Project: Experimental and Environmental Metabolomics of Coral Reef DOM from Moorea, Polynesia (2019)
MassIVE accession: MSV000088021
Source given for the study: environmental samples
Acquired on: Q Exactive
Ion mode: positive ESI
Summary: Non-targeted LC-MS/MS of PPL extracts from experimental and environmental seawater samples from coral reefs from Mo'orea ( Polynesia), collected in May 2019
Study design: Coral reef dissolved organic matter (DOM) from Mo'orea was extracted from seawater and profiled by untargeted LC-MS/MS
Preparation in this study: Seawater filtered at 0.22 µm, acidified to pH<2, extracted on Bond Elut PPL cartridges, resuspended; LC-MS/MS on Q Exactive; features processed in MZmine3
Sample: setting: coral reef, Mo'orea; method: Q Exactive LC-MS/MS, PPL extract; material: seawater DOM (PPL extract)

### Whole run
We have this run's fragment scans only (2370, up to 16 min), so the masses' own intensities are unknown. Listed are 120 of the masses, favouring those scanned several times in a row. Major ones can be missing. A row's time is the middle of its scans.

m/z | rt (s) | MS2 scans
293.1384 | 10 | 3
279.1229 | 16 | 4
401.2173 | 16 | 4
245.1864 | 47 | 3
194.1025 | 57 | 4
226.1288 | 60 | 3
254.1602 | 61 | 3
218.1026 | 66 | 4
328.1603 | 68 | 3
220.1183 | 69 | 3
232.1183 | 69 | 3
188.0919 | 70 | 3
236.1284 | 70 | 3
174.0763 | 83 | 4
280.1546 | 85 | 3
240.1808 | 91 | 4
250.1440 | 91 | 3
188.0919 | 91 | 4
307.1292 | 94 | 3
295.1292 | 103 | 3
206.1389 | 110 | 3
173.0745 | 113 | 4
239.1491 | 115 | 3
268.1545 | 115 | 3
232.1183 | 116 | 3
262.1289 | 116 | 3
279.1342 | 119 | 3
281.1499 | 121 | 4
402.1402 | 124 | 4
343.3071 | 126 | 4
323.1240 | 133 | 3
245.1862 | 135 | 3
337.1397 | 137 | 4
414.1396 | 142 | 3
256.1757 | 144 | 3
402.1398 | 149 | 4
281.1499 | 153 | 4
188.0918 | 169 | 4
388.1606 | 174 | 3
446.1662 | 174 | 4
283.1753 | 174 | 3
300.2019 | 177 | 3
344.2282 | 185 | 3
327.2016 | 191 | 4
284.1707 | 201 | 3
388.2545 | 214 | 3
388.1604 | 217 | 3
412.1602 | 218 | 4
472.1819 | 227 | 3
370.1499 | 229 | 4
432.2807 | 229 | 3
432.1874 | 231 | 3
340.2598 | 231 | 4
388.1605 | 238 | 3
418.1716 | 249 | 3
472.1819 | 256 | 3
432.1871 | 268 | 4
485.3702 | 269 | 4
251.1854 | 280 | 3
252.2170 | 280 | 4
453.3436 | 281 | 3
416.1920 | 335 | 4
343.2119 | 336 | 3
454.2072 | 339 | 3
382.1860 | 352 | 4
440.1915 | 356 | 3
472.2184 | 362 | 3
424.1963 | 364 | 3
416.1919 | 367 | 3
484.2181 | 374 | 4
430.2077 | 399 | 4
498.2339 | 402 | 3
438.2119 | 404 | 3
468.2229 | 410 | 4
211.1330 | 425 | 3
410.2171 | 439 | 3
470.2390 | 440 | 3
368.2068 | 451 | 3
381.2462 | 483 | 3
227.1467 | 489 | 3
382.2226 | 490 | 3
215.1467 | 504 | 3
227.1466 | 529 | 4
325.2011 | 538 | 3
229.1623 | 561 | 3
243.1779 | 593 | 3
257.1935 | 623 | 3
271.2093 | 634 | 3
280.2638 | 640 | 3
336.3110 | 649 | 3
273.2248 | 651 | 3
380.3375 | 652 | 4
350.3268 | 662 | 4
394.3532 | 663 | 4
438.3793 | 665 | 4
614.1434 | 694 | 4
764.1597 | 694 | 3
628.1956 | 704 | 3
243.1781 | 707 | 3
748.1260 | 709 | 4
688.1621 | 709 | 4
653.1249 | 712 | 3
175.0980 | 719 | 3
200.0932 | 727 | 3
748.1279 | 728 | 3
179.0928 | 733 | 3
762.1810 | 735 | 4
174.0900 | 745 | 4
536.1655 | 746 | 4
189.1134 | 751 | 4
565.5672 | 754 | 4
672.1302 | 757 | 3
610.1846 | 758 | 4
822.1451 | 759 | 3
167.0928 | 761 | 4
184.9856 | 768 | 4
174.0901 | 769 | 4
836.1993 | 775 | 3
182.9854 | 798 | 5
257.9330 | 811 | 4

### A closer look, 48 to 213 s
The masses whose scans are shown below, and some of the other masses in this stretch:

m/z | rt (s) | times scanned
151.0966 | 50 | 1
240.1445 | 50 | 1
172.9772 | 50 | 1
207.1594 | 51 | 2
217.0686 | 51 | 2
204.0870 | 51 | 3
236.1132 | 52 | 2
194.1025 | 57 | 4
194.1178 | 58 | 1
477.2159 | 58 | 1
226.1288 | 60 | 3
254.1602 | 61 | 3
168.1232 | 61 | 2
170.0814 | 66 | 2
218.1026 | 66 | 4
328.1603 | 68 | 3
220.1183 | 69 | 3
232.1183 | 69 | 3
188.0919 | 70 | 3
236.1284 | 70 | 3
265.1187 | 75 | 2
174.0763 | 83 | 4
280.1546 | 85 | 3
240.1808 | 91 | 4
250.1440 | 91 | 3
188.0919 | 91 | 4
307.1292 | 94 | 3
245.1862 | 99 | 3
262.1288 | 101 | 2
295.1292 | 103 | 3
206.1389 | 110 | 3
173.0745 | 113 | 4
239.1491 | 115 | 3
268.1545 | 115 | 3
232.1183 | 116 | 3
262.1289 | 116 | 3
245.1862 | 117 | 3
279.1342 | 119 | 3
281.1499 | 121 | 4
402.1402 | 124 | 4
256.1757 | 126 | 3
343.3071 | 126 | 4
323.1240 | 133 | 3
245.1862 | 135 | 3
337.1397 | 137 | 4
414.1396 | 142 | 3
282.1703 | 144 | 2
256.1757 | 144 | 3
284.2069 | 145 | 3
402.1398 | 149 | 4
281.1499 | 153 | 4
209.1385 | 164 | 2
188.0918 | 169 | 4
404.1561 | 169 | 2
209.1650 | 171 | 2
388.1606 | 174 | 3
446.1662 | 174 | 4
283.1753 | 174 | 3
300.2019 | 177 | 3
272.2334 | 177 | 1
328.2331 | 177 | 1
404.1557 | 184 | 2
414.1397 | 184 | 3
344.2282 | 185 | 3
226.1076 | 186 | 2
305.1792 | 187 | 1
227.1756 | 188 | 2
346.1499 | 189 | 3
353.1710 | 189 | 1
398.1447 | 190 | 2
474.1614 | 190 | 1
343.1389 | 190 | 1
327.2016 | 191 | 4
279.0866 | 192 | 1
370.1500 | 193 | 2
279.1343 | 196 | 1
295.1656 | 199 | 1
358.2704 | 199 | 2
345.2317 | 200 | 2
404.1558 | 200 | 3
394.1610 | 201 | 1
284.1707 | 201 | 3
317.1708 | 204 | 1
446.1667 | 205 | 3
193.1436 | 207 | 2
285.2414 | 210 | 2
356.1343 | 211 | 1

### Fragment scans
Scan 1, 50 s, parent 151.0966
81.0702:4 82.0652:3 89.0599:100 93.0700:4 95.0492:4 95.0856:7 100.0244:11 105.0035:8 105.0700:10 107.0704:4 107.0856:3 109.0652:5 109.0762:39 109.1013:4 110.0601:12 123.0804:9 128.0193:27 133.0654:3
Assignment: [M+H]+ of C6H14O4, probably Triethylene glycol, OCCOCCOCCO. Likely class: Organooxygen compounds.
Candidates for C6H14O4 [M+H]+, with the chance of each:
  Triethylene glycol, OCCOCCOCCO (0.80)
  none of these (0.20)
Peak assignments:
  m/z 89.0599 C4H9O2+ loss of C2H6O2

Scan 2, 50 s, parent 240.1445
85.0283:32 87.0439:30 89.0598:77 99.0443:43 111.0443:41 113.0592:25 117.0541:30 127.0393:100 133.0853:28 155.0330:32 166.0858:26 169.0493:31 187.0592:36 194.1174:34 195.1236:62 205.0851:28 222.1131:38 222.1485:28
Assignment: Best ion formula, uncertain: C9H22NO6+. This spectrum alone may not be enough to confirm it.
Peak assignments:
  m/z 85.0283 C4H5O2+
  m/z 87.0439 C4H7O2+
  m/z 89.0598 C4H9O2+
  m/z 99.0443 C5H7O2+
  m/z 111.0443 C6H7O2+
  m/z 113.0592 C6H9O2+
  m/z 117.0541 C5H9O3+
  m/z 127.0393 C6H7O3+
  m/z 133.0853 C6H13O3+
  m/z 195.1236 C8H19O5+ loss of CH3NO

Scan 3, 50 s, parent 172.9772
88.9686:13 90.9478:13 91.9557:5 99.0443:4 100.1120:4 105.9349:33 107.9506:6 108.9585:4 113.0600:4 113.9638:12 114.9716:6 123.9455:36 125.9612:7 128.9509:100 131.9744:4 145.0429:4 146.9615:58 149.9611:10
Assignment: Reads as inorganic or metal-containing ion.

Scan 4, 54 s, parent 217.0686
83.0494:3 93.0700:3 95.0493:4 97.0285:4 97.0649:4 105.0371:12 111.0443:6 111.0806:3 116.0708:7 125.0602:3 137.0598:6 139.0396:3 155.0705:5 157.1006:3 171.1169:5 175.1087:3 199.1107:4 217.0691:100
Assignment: Best ion formula, uncertain: C7H14NaO6+.

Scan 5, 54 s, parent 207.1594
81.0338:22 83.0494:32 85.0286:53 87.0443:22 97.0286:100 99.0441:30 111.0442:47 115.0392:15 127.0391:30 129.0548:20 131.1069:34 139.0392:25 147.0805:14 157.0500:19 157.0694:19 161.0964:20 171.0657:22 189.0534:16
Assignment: Best ion formula, uncertain: C10H23O4+.

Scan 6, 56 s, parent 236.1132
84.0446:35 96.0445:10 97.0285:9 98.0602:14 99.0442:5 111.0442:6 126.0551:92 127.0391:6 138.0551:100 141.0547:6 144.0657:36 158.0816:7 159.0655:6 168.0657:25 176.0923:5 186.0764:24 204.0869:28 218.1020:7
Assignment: [M+H]+ of C9H17NO6; probably Methyl 2-acetamido-2-deoxy-glucopyranoside, COC1OC(CO)C(O)C(O)C1NC(C)=O or a near isomer. Likely class: Organooxygen compounds.
Peak assignments:
  m/z 84.0446 C4H6NO+
  m/z 96.0445 C5H6NO+
  m/z 97.0285 C5H5O2+
  m/z 98.0602 C5H8NO+
  m/z 99.0442 C5H7O2+
  m/z 111.0442 C6H7O2+
  m/z 126.0551 C6H8NO2+
  m/z 127.0391 C6H7O3+
  m/z 138.0551 C7H8NO2+
  m/z 141.0547 C7H9O3+
  m/z 144.0657 C6H10NO3+ loss of C3H8O3
  m/z 158.0816 C7H12NO3+ loss of C2H6O3
  m/z 159.0655 C7H11O4+ loss of C2H7NO2
  m/z 168.0657 C8H10NO3+
  m/z 176.0923 C7H14NO4+ loss of C2H4O2
  m/z 186.0764 C8H12NO4+
  m/z 204.0869 C8H14NO5+ loss of CH4O
  m/z 218.1020 C9H16NO5+ loss of H2O

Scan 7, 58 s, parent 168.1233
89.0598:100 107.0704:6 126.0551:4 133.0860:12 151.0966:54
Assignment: [M+NH4]+ of C6H14O4, probably Triethylene glycol, OCCOCCOCCO. Likely class: Organooxygen compounds.
Candidates for C6H14O4 [M+NH4]+, with the chance of each:
  Triethylene glycol, OCCOCCOCCO (0.81)
  none of these (0.19)
Peak assignments:
  m/z 89.0598 C4H9O2+
  m/z 107.0704 C4H11O3+ loss of C2H7NO
  m/z 133.0860 C6H13O3+ loss of H2O + NH3
  m/z 151.0966 C6H15O4+ loss of NH3

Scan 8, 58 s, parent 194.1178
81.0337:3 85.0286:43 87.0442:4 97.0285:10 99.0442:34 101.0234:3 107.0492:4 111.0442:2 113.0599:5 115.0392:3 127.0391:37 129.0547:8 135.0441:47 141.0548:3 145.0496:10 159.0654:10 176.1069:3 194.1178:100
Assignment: Mass differences fit C3H9N to 135.0441. Fragments with one fitting formula: 113.0599 C6H9O2+, 107.0492 C7H7O+, 99.0442 C5H7O2+, 97.0285 C5H5O2+, 87.0442 C4H7O2+, 85.0286 C4H5O2+, 81.0337 C5H5O+.

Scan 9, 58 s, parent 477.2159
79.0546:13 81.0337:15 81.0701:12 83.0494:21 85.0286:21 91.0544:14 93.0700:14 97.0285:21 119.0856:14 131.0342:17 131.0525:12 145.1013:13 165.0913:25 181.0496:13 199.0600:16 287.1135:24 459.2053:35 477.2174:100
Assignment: Mass differences fit H2O to 459.2053. Fragments with one fitting formula: 165.0913 C10H13O2+, 145.1013 C11H13+, 131.0342 C5H7O4+, 119.0856 C9H11+, 97.0285 C5H5O2+, 93.0700 C7H9+, 91.0544 C7H7+, 85.0286 C4H5O2+, 83.0494 C5H7O+, 81.0701 C6H9+, 81.0337 C5H5O+, 79.0546 C6H7+. Often a marker: 91.0544 (benzyl or tropylium); isomers are possible. Ranked ion formulas (unconfirmed): C22H37O9S+ 0.34.

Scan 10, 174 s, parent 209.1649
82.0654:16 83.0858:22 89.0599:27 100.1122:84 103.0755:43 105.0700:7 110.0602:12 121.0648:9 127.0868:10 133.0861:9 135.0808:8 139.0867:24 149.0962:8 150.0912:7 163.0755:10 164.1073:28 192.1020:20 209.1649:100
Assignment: The ion is C12H21N2O+. A better scan would help confirm this.
Peak assignments:
  m/z 82.0654 C5H8N+
  m/z 83.0858 C6H11+
  m/z 100.1122 C6H14N+
  m/z 105.0700 C8H9+
  m/z 110.0602 C6H8NO+ loss of C6H13N
  m/z 121.0648 C8H9O+ loss of C4H12N2
  m/z 127.0868 C6H11N2O+ loss of C6H10
  m/z 135.0808 C9H11O+ loss of C3H10N2
  m/z 139.0867 C7H11N2O+ loss of C5H10
  m/z 149.0962 C10H13O+ loss of C2H8N2
  m/z 150.0912 C9H12NO+ loss of C3H9N
  m/z 164.1073 C10H14NO+ loss of C2H7N
  m/z 209.1649 precursor

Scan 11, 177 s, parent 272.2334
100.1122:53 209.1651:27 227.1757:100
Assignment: Best ion formula, uncertain: C14H30N3O2+. A better scan would help confirm this.
Peak assignments:
  m/z 100.1122 C6H14N+
  m/z 209.1651 C12H21N2O+
  m/z 227.1757 C12H23N2O2+ loss of C2H7N

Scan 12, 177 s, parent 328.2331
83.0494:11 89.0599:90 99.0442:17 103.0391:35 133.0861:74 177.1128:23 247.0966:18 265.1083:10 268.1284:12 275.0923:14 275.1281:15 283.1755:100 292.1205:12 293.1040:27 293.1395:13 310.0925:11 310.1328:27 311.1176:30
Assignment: C14H34NO7+; most likely C14H30O7 as [M+NH4]+. No structure assigned. A better scan would help confirm this.
Peak assignments:
  m/z 83.0494 C5H7O+
  m/z 89.0599 C4H9O2+
  m/z 99.0442 C5H7O2+
  m/z 103.0391 C4H7O3+
  m/z 133.0861 C6H13O3+
  m/z 177.1128 C8H17O4+
  m/z 283.1755 C12H27O7+ loss of C2H7N

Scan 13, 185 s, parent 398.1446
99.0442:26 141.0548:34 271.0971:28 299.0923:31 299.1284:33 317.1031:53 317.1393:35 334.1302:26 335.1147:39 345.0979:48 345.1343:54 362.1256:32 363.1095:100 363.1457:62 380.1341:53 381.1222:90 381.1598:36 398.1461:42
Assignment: The ion is C18H24NO9+.
Peak assignments:
  m/z 99.0442 C5H7O2+
  m/z 141.0548 C7H9O3+
  m/z 271.0971 C16H15O4+
  m/z 299.0923 C17H15O5+
  m/z 317.1031 C17H17O6+
  m/z 345.0979 C18H17O7+ loss of 2 H2O + NH3
  m/z 380.1341 C18H22NO8+ loss of H2O
  m/z 398.1461 precursor

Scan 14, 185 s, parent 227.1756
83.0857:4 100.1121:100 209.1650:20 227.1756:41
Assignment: [M+H]+ of C12H22N2O2; best candidate, uncertain: 1,8-diazacyclotetradecane-2,7-dione, O=C1CCCCC(=O)NCCCCCCN1.
Candidates for C12H22N2O2 [M+H]+, with the chance of each:
  1,8-diazacyclotetradecane-2,7-dione, O=C1CCCCC(=O)NCCCCCCN1 (0.65)
  none of these (0.35)
Peak assignments:
  m/z 83.0857 C6H11+
  m/z 100.1121 C6H14N+
  m/z 209.1650 C12H21N2O+ loss of H2O
  m/z 227.1756 precursor

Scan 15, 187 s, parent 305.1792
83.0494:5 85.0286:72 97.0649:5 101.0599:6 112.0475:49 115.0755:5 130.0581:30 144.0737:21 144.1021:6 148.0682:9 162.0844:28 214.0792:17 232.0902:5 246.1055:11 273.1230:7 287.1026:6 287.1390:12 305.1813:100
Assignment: Mass differences fit C3H9N to 246.1055. Fragments with one fitting formula: 115.0755 C6H11O2+, 101.0599 C5H9O2+, 97.0649 C6H9O+, 85.0286 C4H5O2+, 83.0494 C5H7O+.

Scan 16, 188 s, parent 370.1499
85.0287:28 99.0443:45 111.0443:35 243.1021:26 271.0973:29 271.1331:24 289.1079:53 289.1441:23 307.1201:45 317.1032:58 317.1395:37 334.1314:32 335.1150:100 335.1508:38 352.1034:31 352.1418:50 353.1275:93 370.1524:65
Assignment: Fragments with one fitting formula: 111.0443 C6H7O2+, 99.0443 C5H7O2+, 85.0287 C4H5O2+.

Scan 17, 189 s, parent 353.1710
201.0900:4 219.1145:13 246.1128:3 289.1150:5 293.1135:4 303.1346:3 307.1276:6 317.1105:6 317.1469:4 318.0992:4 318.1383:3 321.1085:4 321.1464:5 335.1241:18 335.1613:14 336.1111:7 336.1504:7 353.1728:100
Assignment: Best ion formula, uncertain: C17H25N2O6+. A better scan would help confirm this.

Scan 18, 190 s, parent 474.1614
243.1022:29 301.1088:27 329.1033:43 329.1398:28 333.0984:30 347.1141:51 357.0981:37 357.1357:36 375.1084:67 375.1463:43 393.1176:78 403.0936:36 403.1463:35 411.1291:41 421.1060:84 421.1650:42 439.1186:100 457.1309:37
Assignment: The ion is C20H28NO12+.
Peak assignments:
  m/z 243.1022 C15H15O3+
  m/z 329.1033 C18H17O6+
  m/z 329.1398 C19H21O5+
  m/z 333.0984 C17H17O7+
  m/z 347.1141 C18H19O7+
  m/z 357.0981 C19H17O7+
  m/z 375.1084 C19H19O8+
  m/z 393.1176 C19H21O9+
  m/z 403.1463 C17H25NO10+•
  m/z 411.1291 C19H23O10+ loss of CH5NO2

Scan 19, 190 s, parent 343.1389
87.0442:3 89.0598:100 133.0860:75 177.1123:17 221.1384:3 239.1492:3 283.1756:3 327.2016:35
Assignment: Best ion formula, uncertain: C16H23O8+. Another ion of the same compound would help confirm this.
Peak assignments:
  m/z 89.0598 C4H9O2+
  m/z 133.0860 C6H13O3+
  m/z 177.1123 C8H17O4+

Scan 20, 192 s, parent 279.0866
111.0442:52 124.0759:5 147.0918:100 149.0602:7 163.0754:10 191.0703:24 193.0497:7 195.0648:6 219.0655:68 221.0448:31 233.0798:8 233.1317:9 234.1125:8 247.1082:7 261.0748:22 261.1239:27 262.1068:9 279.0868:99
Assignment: Best ion formula, uncertain: C14H15O6+.
Peak assignments:
  m/z 111.0442 C6H7O2+
  m/z 149.0602 C9H9O2+
  m/z 163.0754 C10H11O2+
  m/z 191.0703 C11H11O3+ loss of C3H4O3
  m/z 193.0497 C10H9O4+ loss of C4H6O2
  m/z 195.0648 C10H11O4+ loss of C4H4O2
  m/z 219.0655 C12H11O4+ loss of C2H4O2
  m/z 221.0448 C11H9O5+ loss of C3H6O
  m/z 279.0868 precursor

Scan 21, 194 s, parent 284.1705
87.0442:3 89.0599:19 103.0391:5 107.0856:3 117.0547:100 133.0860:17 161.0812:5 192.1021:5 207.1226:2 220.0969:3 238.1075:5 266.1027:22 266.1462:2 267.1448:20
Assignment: [M+NH4]+ of C11H22O7; best candidate, uncertain: COC(=O)COCCOCCOCCOCCO. Likely class: Carboxylic acids and derivatives.
Candidates for C11H22O7 [M+NH4]+, with the chance of each:
  COC(=O)COCCOCCOCCOCCO (0.68)
  none of these (0.32)
Peak assignments:
  m/z 89.0599 C4H9O2+
  m/z 103.0391 C4H7O3+
  m/z 117.0547 C5H9O3+
  m/z 133.0860 C6H13O3+
  m/z 267.1448 C11H23O7+ loss of NH3

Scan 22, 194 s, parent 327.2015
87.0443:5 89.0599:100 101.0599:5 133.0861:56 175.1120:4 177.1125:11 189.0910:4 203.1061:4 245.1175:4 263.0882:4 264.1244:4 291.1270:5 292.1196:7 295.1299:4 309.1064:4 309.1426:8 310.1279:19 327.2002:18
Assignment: Tentatively heptaethylene glycol, OCCOCCOCCOCCOCCOCCOCCO or a related isomer (C14H30O8, [M+H]+).
Candidates for C14H30O8 [M+H]+, with the chance of each:
  heptaethylene glycol, OCCOCCOCCOCCOCCOCCOCCO (0.14)
  none of these (0.86)
Peak assignments:
  m/z 87.0443 C4H7O2+
  m/z 89.0599 C4H9O2+
  m/z 101.0599 C5H9O2+
  m/z 133.0861 C6H13O3+
  m/z 177.1125 C8H17O4+
  m/z 327.2002 precursor

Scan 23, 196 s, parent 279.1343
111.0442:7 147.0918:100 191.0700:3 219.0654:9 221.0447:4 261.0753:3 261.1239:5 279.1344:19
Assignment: [M+H]+ of C14H18N2O4; best candidate, uncertain: alpha-ribazole, Cc1cc2ncn(C3OC(CO)C(O)C3O)c2cc1C.
Candidates for C14H18N2O4 [M+H]+, with the chance of each:
  alpha-ribazole, Cc1cc2ncn(C3OC(CO)C(O)C3O)c2cc1C (0.68)
  none of these (0.32)
Peak assignments:
  m/z 111.0442 C6H7O2+
  m/z 147.0918 C9H11N2+
  m/z 219.0654 C12H11O4+ loss of C2H8N2
  m/z 261.1239 C14H17N2O3+ loss of H2O
  m/z 279.1344 precursor

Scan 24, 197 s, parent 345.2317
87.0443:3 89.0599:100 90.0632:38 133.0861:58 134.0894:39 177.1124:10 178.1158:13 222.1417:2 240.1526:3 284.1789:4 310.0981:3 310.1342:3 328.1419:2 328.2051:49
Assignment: [M+NH4]+ of C14H30O8; best candidate, uncertain: heptaethylene glycol, OCCOCCOCCOCCOCCOCCOCCO. The selected precursor is its M+1 isotope peak.

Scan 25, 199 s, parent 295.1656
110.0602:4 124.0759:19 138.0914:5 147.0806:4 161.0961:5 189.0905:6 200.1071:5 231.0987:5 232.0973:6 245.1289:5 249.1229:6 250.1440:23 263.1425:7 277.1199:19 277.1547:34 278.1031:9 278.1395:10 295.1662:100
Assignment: C15H23N2O4+; most likely C15H22N2O4 as [M+H]+. No structure assigned. A better scan would help confirm this.
Peak assignments:
  m/z 110.0602 C6H8NO+
  m/z 124.0759 C7H10NO+
  m/z 138.0914 C8H12NO+
  m/z 147.0806 C10H11O+
  m/z 161.0961 C11H13O+
  m/z 189.0905 C12H13O2+
  m/z 200.1071 C13H14NO+
  m/z 232.0973 C13H14NO3+
  m/z 245.1289 C14H17N2O2+
  m/z 249.1229 C13H17N2O3+ loss of C2H6O
  m/z 250.1440 C14H20NO3+ loss of CH3NO
  m/z 277.1547 C15H21N2O3+ loss of H2O
  m/z 278.1395 C15H20NO4+ loss of NH3
  m/z 295.1662 precursor

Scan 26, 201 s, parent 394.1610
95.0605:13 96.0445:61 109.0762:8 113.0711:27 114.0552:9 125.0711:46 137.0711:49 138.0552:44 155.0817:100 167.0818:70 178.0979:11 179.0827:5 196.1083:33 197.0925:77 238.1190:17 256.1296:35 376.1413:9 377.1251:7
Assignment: Best ion formula, uncertain: C18H24N3O7+.
Peak assignments:
  m/z 95.0605 C5H7N2+
  m/z 96.0445 C5H6NO+
  m/z 109.0762 C6H9N2+
  m/z 113.0711 C5H9N2O+
  m/z 114.0552 C5H8NO2+
  m/z 125.0711 C6H9N2O+
  m/z 137.0711 C7H9N2O+
  m/z 138.0552 C7H8NO2+
  m/z 155.0817 C7H11N2O2+
  m/z 167.0818 C8H11N2O2+
  m/z 178.0979 C9H12N3O+
  m/z 179.0827 C9H11N2O2+
  m/z 196.1083 C9H14N3O2+
  m/z 197.0925 C9H13N2O3+
  m/z 238.1190 C11H16N3O3+
  m/z 256.1296 C11H18N3O4+

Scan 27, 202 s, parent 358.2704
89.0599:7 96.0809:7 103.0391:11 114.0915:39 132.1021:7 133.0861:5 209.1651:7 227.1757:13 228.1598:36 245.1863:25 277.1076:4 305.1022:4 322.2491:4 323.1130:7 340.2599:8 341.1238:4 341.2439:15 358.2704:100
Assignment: [M+H]+ of C18H35N3O4; best candidate, uncertain: 6-[6-(6-aminohexanoylamino)hexanoylamino]hexanoic acid, NCCCCCC(=O)NCCCCCC(=O)NCCCCCC(=O)O.
Candidates for C18H35N3O4 [M+H]+, with the chance of each:
  6-[6-(6-aminohexanoylamino)hexanoylamino]hexanoic acid, NCCCCCC(=O)NCCCCCC(=O)NCCCCCC(=O)O (0.68)
  none of these (0.32)
Peak assignments:
  m/z 96.0809 C6H10N+
  m/z 103.0391 C4H7O3+
  m/z 114.0915 C6H12NO+
  m/z 132.1021 C6H14NO2+
  m/z 209.1651 C12H21N2O+
  m/z 227.1757 C12H23N2O2+
  m/z 228.1598 C12H22NO3+
  m/z 245.1863 C12H25N2O3+
  m/z 322.2491 C18H32N3O2+ loss of 2 H2O
  m/z 340.2599 C18H34N3O3+ loss of H2O
  m/z 341.2439 C18H33N2O4+ loss of NH3
  m/z 358.2704 precursor

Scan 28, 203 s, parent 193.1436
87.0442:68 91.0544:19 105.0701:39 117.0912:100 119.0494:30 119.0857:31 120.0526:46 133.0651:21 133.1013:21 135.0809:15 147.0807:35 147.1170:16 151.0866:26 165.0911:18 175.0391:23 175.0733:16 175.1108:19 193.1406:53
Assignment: Fragments with one fitting formula: 117.0912 C6H13O2+.

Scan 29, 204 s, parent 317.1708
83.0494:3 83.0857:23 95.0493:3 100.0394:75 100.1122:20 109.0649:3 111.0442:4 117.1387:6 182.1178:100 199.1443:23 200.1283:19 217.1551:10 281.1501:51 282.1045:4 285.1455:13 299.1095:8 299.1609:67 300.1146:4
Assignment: [M+H]+ of C14H24N2O6, probably O=C(O)CCC(=O)NCCCCCCNC(=O)CCC(=O)O. Likely class: Carboxylic acids and derivatives.
Candidates for C14H24N2O6 [M+H]+, with the chance of each:
  O=C(O)CCC(=O)NCCCCCCNC(=O)CCC(=O)O (0.70)
  none of these (0.30)
Peak assignments:
  m/z 83.0857 C6H11+
  m/z 100.0394 C4H6NO2+
  m/z 100.1122 C6H14N+
  m/z 117.1387 C6H17N2+
  m/z 182.1178 C10H16NO2+
  m/z 199.1443 C10H19N2O2+
  m/z 200.1283 C10H18NO3+
  m/z 217.1551 C10H21N2O3+
  m/z 281.1501 C14H21N2O4+ loss of 2 H2O
  m/z 285.1455 C13H21N2O5+ loss of CH4O
  m/z 299.1609 C14H23N2O5+ loss of H2O

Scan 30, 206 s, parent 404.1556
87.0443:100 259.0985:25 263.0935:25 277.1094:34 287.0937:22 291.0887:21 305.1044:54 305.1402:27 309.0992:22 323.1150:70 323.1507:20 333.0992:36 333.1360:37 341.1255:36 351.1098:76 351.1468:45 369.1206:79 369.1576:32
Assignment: Best ion formula, uncertain: C17H26NO10+. Another ion of the same compound would help confirm this.

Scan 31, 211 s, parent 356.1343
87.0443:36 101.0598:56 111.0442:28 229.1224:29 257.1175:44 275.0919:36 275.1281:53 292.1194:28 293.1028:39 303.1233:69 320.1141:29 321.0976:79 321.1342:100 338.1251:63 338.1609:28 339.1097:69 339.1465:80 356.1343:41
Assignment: Best ion formula, uncertain: C16H22NO8+.
Peak assignments:
  m/z 87.0443 C4H7O2+
  m/z 101.0598 C5H9O2+
  m/z 111.0442 C6H7O2+
  m/z 229.1224 C15H17O2+
  m/z 275.0919 C15H15O5+
  m/z 292.1194 C15H18NO5+ loss of CH2O2 + H2O
  m/z 293.1028 C15H17O6+ loss of CH5NO2
  m/z 320.1141 C16H18NO6+ loss of 2 H2O
  m/z 321.0976 C16H17O7+ loss of H2O + NH3
  m/z 338.1251 C16H20NO7+ loss of H2O
  m/z 356.1343 precursor

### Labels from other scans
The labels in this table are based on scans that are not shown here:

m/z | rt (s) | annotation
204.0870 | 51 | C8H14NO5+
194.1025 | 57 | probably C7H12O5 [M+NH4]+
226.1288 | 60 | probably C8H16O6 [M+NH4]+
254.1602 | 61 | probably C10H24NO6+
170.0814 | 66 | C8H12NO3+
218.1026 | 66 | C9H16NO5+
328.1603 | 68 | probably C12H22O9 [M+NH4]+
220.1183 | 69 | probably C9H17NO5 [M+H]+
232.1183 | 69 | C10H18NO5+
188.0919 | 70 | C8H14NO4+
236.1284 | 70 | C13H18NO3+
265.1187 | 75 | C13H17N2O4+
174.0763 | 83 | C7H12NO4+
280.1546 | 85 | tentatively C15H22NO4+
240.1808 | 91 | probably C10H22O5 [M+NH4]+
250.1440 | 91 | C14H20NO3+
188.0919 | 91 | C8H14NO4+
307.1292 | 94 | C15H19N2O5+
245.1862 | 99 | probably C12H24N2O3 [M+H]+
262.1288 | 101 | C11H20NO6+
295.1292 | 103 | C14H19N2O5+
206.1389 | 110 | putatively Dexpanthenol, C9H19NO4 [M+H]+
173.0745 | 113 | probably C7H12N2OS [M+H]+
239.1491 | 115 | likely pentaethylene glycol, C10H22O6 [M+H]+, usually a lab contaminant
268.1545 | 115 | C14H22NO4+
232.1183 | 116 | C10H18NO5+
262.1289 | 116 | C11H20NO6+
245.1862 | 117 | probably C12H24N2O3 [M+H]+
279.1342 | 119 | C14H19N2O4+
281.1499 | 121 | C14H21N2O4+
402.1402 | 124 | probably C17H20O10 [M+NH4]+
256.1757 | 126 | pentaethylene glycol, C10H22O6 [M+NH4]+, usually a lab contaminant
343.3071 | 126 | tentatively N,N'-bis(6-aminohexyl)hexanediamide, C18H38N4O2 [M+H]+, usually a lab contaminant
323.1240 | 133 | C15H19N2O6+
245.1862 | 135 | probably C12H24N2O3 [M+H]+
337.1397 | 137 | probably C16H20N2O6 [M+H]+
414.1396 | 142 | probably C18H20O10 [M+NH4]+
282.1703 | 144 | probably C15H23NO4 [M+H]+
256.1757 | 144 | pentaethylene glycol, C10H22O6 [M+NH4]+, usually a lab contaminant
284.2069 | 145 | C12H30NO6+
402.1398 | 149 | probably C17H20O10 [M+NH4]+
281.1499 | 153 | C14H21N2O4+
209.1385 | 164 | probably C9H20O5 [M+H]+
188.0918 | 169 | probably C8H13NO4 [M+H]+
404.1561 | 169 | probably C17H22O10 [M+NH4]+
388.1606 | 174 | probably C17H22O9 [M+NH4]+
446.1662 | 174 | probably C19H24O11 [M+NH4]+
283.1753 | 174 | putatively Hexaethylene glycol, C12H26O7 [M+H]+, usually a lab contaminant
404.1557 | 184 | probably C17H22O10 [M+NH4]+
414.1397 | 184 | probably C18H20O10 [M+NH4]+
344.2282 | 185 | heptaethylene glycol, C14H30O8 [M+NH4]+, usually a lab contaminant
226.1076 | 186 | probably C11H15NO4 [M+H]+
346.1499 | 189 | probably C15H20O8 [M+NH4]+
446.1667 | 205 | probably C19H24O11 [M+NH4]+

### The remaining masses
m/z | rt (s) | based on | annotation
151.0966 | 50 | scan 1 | likely Triethylene glycol, C6H14O4 [M+H]+, usually a lab contaminant
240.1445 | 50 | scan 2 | tentatively C9H22NO6+
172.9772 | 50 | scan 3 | probably an inorganic or metal-containing ion
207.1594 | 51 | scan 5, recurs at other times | tentatively C10H23O4+ (perhaps background, or a peak's tail)
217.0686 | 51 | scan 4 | tentatively C7H14NaO6+
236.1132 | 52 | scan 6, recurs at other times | likely Methyl 2-acetamido-2-deoxy-glucopyranoside or an isomer, C9H17NO6 [M+H]+ (perhaps background, or a peak's tail)
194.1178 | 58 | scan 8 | unlabelled
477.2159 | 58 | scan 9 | unlabelled
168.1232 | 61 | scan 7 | likely Triethylene glycol, C6H14O4 [M+NH4]+, usually a lab contaminant
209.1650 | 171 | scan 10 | probably C12H21N2O+
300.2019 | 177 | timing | probably [M+NH4]+ of the molecule that gives 283.1753 (putatively Hexaethylene glycol), usually a lab contaminant
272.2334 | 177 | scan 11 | tentatively C14H30N3O2+
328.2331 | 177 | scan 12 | probably C14H30O7 [M+NH4]+
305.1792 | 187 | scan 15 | unlabelled
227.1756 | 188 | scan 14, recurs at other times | tentatively 1,8-diazacyclotetradecane-2,7-dione, C12H22N2O2 [M+H]+, usually a lab contaminant (perhaps background, or a peak's tail)
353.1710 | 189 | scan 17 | tentatively C17H25N2O6+
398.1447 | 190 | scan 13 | C18H24NO9+
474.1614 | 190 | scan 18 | C20H28NO12+
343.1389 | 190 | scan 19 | tentatively C16H23O8+
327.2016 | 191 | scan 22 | tentatively heptaethylene glycol or an isomer, C14H30O8 [M+H]+, usually a lab contaminant
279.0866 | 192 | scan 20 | tentatively C14H15O6+
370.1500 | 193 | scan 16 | unlabelled
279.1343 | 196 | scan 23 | tentatively alpha-ribazole, C14H18N2O4 [M+H]+
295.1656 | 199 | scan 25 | probably C15H22N2O4 [M+H]+
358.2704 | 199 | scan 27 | tentatively 6-[6-(6-aminohexanoylamino)hexanoylamino]hexanoic acid, C18H35N3O4 [M+H]+, usually a lab contaminant
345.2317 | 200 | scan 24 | perhaps an isotope peak of C14H34NO8+
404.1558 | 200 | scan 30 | tentatively C17H26NO10+
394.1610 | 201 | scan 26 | tentatively C18H24N3O7+
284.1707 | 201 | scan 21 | tentatively COC(=O)COCCOCCOCCOCCO, C11H22O7 [M+NH4]+, usually a lab contaminant
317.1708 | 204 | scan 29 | likely O=C(O)CCC(=O)NCCCCCCNC(=O)CCC(=O)O, C14H24N2O6 [M+H]+, usually a lab contaminant
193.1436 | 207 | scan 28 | unlabelled
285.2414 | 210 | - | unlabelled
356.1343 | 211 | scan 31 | tentatively C16H22NO8+

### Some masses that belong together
- At 174 s, 2 masses probably come from one molecule, putatively Hexaethylene glycol (C12H26O7), usually a lab contaminant: 283.1753 [M+H]+ and 300.2019 [M+NH4]+.